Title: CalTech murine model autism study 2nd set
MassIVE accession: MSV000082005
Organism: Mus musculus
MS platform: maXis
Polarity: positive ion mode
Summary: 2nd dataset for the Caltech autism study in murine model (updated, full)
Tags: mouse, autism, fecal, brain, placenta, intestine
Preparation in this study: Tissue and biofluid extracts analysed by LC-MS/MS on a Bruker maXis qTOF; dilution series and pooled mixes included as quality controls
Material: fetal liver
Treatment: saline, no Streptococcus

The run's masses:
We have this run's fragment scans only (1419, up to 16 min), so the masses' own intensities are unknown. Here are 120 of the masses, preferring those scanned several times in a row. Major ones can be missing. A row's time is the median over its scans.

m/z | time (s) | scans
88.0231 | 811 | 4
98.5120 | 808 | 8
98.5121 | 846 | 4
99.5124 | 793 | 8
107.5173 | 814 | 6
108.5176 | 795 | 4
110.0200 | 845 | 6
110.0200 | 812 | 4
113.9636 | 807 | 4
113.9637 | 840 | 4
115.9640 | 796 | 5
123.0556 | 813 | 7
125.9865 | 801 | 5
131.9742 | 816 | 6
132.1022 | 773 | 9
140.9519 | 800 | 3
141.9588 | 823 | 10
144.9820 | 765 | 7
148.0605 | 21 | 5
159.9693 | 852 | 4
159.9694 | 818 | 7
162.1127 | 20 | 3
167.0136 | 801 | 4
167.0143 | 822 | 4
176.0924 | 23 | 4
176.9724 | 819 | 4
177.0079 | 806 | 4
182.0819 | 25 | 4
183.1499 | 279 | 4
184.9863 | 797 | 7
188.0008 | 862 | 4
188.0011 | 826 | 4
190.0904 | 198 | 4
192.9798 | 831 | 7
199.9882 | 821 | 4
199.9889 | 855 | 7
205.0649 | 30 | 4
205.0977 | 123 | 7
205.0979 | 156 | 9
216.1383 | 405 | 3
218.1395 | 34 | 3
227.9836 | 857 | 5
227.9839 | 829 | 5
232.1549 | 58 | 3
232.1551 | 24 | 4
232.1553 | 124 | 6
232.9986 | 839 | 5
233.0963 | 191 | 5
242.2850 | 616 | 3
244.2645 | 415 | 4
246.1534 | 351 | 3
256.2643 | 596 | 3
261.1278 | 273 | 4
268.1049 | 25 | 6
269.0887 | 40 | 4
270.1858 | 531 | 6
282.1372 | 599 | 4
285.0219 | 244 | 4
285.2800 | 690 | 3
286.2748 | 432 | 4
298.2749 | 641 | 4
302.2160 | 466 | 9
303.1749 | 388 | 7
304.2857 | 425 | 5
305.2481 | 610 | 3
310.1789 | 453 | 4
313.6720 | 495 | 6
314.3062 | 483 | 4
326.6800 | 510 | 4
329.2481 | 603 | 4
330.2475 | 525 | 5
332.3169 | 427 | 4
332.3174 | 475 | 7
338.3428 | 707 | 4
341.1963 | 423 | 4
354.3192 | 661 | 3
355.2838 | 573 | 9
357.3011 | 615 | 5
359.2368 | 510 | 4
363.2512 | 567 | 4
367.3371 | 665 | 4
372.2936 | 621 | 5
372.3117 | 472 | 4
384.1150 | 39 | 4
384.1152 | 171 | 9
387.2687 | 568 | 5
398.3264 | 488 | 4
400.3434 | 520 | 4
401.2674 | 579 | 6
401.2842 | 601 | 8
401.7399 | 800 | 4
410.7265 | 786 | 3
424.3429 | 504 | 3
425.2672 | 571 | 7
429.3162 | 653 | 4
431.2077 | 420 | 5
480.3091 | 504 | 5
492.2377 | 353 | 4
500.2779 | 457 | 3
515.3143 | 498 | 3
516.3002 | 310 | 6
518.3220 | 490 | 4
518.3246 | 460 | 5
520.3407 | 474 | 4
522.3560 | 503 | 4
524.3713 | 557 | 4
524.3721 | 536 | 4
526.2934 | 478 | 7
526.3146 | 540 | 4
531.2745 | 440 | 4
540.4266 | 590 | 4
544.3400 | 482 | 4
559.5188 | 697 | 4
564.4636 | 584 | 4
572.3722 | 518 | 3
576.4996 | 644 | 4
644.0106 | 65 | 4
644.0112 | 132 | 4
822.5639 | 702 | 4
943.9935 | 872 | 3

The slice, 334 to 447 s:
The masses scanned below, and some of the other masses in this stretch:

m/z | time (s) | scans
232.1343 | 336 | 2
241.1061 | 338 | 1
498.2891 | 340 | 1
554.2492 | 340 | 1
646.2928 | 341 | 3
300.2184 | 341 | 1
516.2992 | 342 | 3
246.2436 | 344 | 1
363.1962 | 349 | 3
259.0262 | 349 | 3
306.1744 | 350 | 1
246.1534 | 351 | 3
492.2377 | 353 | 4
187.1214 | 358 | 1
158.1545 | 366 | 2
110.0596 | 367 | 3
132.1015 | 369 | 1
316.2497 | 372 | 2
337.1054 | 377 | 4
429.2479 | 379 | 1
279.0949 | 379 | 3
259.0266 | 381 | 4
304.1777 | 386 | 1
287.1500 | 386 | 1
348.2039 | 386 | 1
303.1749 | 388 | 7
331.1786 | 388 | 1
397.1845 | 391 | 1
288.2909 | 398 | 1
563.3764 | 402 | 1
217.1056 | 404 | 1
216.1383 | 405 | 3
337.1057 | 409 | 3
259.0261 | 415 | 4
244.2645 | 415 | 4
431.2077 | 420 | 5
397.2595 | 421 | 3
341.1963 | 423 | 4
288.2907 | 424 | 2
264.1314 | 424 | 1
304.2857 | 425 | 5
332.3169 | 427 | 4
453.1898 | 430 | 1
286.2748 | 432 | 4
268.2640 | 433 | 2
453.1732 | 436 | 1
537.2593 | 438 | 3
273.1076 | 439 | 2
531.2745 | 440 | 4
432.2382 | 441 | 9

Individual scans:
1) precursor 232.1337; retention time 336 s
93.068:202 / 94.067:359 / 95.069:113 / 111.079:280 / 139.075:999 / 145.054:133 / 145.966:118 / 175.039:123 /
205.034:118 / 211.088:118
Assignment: Ion formula C14H18NO2+; adduct and structure open. Much of the strong signal is not assigned to this ion.

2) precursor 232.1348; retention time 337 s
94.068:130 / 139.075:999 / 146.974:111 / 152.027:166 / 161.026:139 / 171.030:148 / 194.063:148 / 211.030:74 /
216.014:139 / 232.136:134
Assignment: Ion formula C14H18NO2+; adduct and structure open. This scan alone may not settle the call. (p = 0.93)

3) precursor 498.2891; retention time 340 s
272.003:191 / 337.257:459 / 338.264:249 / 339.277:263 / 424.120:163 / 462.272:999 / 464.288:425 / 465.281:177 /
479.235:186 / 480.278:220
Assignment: Losses from the precursor: H2O to 480.278. Ion formula C26H44NO6S+; adduct and structure open.

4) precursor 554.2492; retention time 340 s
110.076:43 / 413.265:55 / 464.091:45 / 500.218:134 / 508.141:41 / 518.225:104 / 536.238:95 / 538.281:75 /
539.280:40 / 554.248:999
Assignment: Losses from the precursor: H2O to 536.238, 2 H2O to 518.225, 3 H2O to 500.218. Formula: undetermined. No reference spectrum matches.

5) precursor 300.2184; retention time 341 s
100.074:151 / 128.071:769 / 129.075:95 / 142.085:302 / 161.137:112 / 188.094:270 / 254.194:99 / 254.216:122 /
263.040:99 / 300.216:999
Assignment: Ion formula probably C16H30NO4+. This scan alone may not settle the call.

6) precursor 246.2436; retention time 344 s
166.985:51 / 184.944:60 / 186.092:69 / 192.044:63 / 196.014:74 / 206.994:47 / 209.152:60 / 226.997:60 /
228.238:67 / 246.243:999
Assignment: Ion formula probably C14H32NO2+.

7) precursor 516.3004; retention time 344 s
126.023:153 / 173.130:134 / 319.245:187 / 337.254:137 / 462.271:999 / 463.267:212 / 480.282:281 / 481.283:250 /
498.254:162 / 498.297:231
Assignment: Losses from the precursor: 2 H2O to 480.282, 3 H2O to 462.271. Ion C26H46NO7S+, likely [M+H]+ of C26H45NO7S; structure open. (p = 0.71).
Possible structures for C26H45NO7S [M+H]+ (probability): taurohyocholic acid, CC(CCC(=O)NCCS(=O)(=O)O)C1CCC2C3C(O)C(O)C4CC(O)CCC4(C)C3CCC12C, p=19%; CC(CCC(=O)NCCS(=O)(=O)O)C1CCC2C3(O)CCC4CC(O)CCC4(C)C3CC(O)C12C, p=4%; none of these, p=77%

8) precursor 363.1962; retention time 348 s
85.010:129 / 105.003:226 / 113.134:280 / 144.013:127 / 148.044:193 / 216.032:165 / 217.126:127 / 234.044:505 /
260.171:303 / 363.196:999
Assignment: By mass alone: 113.134 C8H17+. Formula: undetermined. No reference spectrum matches.

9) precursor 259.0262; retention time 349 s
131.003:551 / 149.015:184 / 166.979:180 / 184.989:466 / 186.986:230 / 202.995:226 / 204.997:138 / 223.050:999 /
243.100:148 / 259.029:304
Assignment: Probably not a sample metabolite as such: iron adduct ion, FeC9H15O5+. This scan alone may not settle the call. (p = 0.73)

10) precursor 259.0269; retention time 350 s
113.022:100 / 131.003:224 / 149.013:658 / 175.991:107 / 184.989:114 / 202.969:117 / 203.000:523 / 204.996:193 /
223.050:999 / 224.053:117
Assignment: Probably not a sample metabolite as such: iron adduct ion, FeC9H15O5+. This scan alone may not settle the call. (p = 0.65)

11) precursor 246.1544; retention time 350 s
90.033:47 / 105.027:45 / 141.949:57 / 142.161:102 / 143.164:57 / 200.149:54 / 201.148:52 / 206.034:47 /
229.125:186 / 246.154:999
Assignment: Losses from the precursor: CH2O2 to 200.149. Ion formula probably C12H24NO2S+. This scan alone may not settle the call.

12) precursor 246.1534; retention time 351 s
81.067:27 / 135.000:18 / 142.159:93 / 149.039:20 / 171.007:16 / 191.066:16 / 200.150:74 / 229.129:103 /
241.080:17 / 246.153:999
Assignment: Ion formula probably C12H24NO2S+. This scan alone may not settle the call.

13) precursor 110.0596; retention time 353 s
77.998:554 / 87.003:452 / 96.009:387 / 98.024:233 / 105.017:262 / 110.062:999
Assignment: Ion formula probably C6H8NO+. Much of the strong signal is not assigned to this ion.

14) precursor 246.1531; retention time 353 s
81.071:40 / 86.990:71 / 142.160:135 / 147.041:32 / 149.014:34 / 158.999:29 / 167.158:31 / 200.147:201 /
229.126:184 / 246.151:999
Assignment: Losses from the precursor: NH3 to 229.126, CH2O2 to 200.147. Ion formula probably C12H24NO2S+. (p = 0.79)

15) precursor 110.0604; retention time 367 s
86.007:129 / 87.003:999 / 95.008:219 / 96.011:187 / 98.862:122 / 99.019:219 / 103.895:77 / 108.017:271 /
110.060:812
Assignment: Ion formula probably C6H8NO+. This scan alone may not settle the call. Much of the strong signal is not assigned to this ion.

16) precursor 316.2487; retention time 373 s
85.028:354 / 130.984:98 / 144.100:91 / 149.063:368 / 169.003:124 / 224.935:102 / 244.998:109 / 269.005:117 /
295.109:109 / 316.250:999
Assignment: Ion formula probably C17H34NO4+.

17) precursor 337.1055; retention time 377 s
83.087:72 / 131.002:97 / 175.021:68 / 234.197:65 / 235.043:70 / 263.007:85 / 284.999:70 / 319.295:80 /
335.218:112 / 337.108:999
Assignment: By mass alone: 83.087 C6H11+. Formula: undetermined. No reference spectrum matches.

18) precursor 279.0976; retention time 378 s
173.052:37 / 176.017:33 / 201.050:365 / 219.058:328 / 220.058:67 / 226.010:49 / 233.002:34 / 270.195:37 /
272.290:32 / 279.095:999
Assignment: Losses from the precursor: C6H6 to 201.050. Formula: undetermined. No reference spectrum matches.

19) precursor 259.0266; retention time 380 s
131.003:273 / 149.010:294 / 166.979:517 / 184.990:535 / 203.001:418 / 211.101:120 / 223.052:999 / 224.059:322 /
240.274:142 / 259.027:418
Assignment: Formula: undetermined. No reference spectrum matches.

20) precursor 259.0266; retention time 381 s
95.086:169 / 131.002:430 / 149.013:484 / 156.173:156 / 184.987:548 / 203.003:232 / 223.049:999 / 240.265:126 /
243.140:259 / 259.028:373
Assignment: Losses from the precursor: HCl to 223.049. Formula: undetermined. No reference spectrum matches.

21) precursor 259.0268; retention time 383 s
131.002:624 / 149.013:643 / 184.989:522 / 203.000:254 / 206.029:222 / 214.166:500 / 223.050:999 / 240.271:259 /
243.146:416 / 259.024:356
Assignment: Losses from the precursor: HCl to 223.050. Formula: undetermined. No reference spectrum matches.

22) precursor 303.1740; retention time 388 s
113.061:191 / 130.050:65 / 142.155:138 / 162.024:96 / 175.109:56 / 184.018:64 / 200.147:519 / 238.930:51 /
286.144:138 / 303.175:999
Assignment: Ion formula probably C14H27N2O3S+. (p = 0.59).
Possible structures for C14H26N2O3S [M+H]+ (probability): 2-[(2-octyl-1,3-thiazolidine-4-carbonyl)amino]acetic acid, CCCCCCCCC1NC(C(=O)NCC(=O)O)CS1, p=17%; none of these, p=83%

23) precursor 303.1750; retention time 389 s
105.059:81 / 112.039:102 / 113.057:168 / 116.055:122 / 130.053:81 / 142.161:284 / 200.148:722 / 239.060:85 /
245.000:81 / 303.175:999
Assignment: Formula: undetermined. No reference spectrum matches.

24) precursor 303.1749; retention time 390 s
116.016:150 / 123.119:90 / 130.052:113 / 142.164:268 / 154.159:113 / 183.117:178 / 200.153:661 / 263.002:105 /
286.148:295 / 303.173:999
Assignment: Losses from the precursor: NH3 to 286.148. By mass alone: 154.159 C10H20N+. Formula: undetermined. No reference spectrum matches.

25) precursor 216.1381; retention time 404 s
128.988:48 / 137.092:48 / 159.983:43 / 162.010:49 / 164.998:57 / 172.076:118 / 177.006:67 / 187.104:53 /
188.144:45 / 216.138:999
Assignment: Losses from the precursor: CO to 188.144. Ion C14H18NO+, likely [M+H]+ of C14H17NO; structure open.

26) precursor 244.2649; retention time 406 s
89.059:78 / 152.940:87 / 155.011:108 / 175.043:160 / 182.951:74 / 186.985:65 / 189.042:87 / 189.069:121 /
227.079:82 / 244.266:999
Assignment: Ion formula probably C15H34NO+. This scan alone may not settle the call.

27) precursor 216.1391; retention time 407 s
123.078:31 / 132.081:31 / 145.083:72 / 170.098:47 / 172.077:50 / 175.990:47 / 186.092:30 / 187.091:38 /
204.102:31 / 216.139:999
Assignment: Losses from the precursor: C2H6O to 170.098. Ion formula probably C14H18NO+.

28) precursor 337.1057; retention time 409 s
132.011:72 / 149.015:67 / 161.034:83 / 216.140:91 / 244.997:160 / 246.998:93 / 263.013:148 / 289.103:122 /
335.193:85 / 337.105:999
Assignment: Losses from the precursor: CH4S to 289.103. Formula: undetermined. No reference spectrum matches.

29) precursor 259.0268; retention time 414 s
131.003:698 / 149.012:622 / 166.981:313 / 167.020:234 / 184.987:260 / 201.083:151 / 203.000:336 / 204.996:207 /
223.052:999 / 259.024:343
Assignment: Likely metal adduct ion. (p = 0.63)

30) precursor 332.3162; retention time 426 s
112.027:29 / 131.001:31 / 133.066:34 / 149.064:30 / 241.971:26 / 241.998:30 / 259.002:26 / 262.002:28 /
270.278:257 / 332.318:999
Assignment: Ion formula probably C19H42NO3+. (p = 0.83)

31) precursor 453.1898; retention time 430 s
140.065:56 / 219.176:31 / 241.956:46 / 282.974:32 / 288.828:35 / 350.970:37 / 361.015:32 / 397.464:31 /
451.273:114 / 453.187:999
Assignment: Ion formula probably C24H30NaO7+. Another ion of the same compound would help confirm this.

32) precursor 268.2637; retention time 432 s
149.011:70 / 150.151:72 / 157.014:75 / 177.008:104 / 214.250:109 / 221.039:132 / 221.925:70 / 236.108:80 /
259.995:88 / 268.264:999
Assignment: Ion formula probably C17H34NO+. Another ion of the same compound would help confirm this.

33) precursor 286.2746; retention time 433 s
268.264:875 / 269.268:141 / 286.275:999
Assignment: Losses from the precursor: H2O to 268.264. Ion C17H36NO2+, likely [M+H]+ of C17H35NO2; structure open. This scan alone may not settle the call. (p = 0.76)

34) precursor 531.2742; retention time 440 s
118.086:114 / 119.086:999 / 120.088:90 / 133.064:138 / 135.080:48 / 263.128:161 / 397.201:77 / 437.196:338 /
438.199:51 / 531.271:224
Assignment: By mass alone: 119.086 C9H11+, 118.086 C5H12NO2+. Formula: undetermined. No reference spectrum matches.

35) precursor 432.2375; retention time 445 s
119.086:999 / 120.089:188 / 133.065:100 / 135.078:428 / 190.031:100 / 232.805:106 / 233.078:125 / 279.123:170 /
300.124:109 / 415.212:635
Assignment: Losses from the precursor: NH3 to 415.212. Ion formula probably C24H34NO6+. (p = 0.83)

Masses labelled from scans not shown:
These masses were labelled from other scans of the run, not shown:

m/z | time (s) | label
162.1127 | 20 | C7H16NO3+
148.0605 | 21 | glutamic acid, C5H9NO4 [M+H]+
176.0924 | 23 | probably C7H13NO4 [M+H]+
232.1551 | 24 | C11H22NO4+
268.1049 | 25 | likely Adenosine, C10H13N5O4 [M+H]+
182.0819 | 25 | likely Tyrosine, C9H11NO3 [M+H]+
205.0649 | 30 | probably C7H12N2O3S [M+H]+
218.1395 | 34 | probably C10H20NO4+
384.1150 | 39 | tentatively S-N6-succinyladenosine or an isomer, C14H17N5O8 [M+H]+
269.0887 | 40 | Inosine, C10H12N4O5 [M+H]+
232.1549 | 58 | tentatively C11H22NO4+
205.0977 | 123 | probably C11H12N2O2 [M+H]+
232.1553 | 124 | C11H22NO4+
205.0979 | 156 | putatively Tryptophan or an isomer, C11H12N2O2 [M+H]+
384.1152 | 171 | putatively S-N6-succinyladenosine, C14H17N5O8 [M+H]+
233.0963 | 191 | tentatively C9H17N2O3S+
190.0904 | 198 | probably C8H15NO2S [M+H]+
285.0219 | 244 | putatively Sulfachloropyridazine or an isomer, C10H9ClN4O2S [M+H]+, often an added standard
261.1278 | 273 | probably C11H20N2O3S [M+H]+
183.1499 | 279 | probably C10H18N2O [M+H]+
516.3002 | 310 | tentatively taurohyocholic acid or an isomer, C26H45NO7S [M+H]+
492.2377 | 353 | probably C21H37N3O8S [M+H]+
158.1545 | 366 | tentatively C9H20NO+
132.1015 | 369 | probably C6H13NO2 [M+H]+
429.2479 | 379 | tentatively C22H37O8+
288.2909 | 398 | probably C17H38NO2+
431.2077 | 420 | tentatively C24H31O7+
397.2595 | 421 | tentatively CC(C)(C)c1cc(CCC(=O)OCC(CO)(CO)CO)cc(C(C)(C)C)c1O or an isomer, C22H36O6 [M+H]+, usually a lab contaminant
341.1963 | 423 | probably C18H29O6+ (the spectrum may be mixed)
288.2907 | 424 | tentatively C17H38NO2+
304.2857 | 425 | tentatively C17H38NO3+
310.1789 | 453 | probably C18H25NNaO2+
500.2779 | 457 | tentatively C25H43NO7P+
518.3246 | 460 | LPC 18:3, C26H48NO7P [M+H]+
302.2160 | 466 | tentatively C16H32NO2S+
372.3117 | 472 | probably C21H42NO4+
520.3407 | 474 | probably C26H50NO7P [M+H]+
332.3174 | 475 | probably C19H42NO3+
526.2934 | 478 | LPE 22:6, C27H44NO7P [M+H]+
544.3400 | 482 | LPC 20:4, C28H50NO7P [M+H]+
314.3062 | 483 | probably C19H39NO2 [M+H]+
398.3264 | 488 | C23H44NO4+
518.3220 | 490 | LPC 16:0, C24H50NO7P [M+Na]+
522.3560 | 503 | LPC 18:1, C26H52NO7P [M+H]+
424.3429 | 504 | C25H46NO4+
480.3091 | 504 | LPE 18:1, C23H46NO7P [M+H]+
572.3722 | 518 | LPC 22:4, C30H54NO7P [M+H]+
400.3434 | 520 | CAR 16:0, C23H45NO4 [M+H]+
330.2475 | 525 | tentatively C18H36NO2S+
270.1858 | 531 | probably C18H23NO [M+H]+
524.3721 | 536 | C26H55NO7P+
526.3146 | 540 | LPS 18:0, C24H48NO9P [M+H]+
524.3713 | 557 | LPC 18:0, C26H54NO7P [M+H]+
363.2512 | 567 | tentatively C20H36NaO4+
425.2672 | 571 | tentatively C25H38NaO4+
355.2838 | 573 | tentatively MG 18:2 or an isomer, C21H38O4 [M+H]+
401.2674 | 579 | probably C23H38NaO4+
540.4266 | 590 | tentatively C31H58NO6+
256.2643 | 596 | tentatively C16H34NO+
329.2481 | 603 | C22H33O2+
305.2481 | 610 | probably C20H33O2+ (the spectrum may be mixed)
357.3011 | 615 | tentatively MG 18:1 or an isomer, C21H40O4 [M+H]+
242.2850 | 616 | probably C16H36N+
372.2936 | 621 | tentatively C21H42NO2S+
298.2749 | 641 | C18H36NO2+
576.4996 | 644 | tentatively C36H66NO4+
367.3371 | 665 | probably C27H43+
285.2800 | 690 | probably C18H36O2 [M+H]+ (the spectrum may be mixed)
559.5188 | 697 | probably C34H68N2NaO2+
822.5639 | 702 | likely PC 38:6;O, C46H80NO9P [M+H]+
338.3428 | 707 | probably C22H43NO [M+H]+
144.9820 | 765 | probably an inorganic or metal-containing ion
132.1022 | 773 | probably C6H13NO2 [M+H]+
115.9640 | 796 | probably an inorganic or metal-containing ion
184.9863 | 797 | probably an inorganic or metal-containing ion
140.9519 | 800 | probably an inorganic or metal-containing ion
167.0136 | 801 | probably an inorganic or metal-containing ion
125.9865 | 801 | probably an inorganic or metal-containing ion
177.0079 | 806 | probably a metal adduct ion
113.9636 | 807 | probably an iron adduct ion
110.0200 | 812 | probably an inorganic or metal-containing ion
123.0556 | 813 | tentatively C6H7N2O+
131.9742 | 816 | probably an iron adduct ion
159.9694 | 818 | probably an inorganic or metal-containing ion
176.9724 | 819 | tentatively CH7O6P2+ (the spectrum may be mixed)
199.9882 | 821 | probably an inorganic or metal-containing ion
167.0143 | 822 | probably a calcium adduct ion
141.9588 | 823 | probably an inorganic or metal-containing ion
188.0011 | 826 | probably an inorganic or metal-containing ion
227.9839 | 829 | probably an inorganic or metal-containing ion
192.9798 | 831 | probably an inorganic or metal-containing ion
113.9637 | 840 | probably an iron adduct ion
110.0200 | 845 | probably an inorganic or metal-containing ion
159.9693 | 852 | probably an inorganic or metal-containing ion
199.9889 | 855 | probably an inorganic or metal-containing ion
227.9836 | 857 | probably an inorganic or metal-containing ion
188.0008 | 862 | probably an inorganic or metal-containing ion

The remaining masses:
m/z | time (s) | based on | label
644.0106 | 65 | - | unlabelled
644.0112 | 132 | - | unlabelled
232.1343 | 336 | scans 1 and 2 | probably C14H18NO2+ (the spectrum may be mixed)
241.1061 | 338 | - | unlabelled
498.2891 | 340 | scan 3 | probably C26H44NO6S+
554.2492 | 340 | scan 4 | unlabelled
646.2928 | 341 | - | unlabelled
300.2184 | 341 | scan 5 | tentatively C16H30NO4+
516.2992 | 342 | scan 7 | probably C26H45NO7S [M+H]+
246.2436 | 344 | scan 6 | tentatively C14H32NO2+
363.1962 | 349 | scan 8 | unlabelled
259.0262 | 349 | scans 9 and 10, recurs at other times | probably an iron adduct ion (perhaps background, or a peak's tail)
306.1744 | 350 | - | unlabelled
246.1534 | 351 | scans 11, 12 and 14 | tentatively C12H24NO2S+
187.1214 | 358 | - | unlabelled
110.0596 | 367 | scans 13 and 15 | tentatively C6H8NO+ (the spectrum may be mixed)
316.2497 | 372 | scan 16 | tentatively C17H34NO4+
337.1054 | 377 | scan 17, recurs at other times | unlabelled (perhaps background, or a peak's tail)
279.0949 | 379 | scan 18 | unlabelled
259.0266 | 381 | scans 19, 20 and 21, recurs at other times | unlabelled (perhaps background, or a peak's tail)
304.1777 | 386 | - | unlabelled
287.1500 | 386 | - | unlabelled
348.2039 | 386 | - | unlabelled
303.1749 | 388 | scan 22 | tentatively C14H27N2O3S+
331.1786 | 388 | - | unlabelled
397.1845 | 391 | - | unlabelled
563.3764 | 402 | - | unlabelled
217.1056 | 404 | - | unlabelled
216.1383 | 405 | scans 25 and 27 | probably C14H17NO [M+H]+
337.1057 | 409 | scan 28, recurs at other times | unlabelled (perhaps background, or a peak's tail)
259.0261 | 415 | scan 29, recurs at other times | probably a metal adduct ion (perhaps background, or a peak's tail)
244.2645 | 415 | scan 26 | tentatively C15H34NO+
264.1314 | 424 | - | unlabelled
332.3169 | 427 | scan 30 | tentatively C19H42NO3+
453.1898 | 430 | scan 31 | tentatively C24H30NaO7+
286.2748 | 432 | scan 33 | probably C17H35NO2 [M+H]+
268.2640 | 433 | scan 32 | tentatively C17H34NO+
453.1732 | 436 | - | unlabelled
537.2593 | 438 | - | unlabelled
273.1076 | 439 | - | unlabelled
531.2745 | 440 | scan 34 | unlabelled
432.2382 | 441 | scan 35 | tentatively C24H34NO6+
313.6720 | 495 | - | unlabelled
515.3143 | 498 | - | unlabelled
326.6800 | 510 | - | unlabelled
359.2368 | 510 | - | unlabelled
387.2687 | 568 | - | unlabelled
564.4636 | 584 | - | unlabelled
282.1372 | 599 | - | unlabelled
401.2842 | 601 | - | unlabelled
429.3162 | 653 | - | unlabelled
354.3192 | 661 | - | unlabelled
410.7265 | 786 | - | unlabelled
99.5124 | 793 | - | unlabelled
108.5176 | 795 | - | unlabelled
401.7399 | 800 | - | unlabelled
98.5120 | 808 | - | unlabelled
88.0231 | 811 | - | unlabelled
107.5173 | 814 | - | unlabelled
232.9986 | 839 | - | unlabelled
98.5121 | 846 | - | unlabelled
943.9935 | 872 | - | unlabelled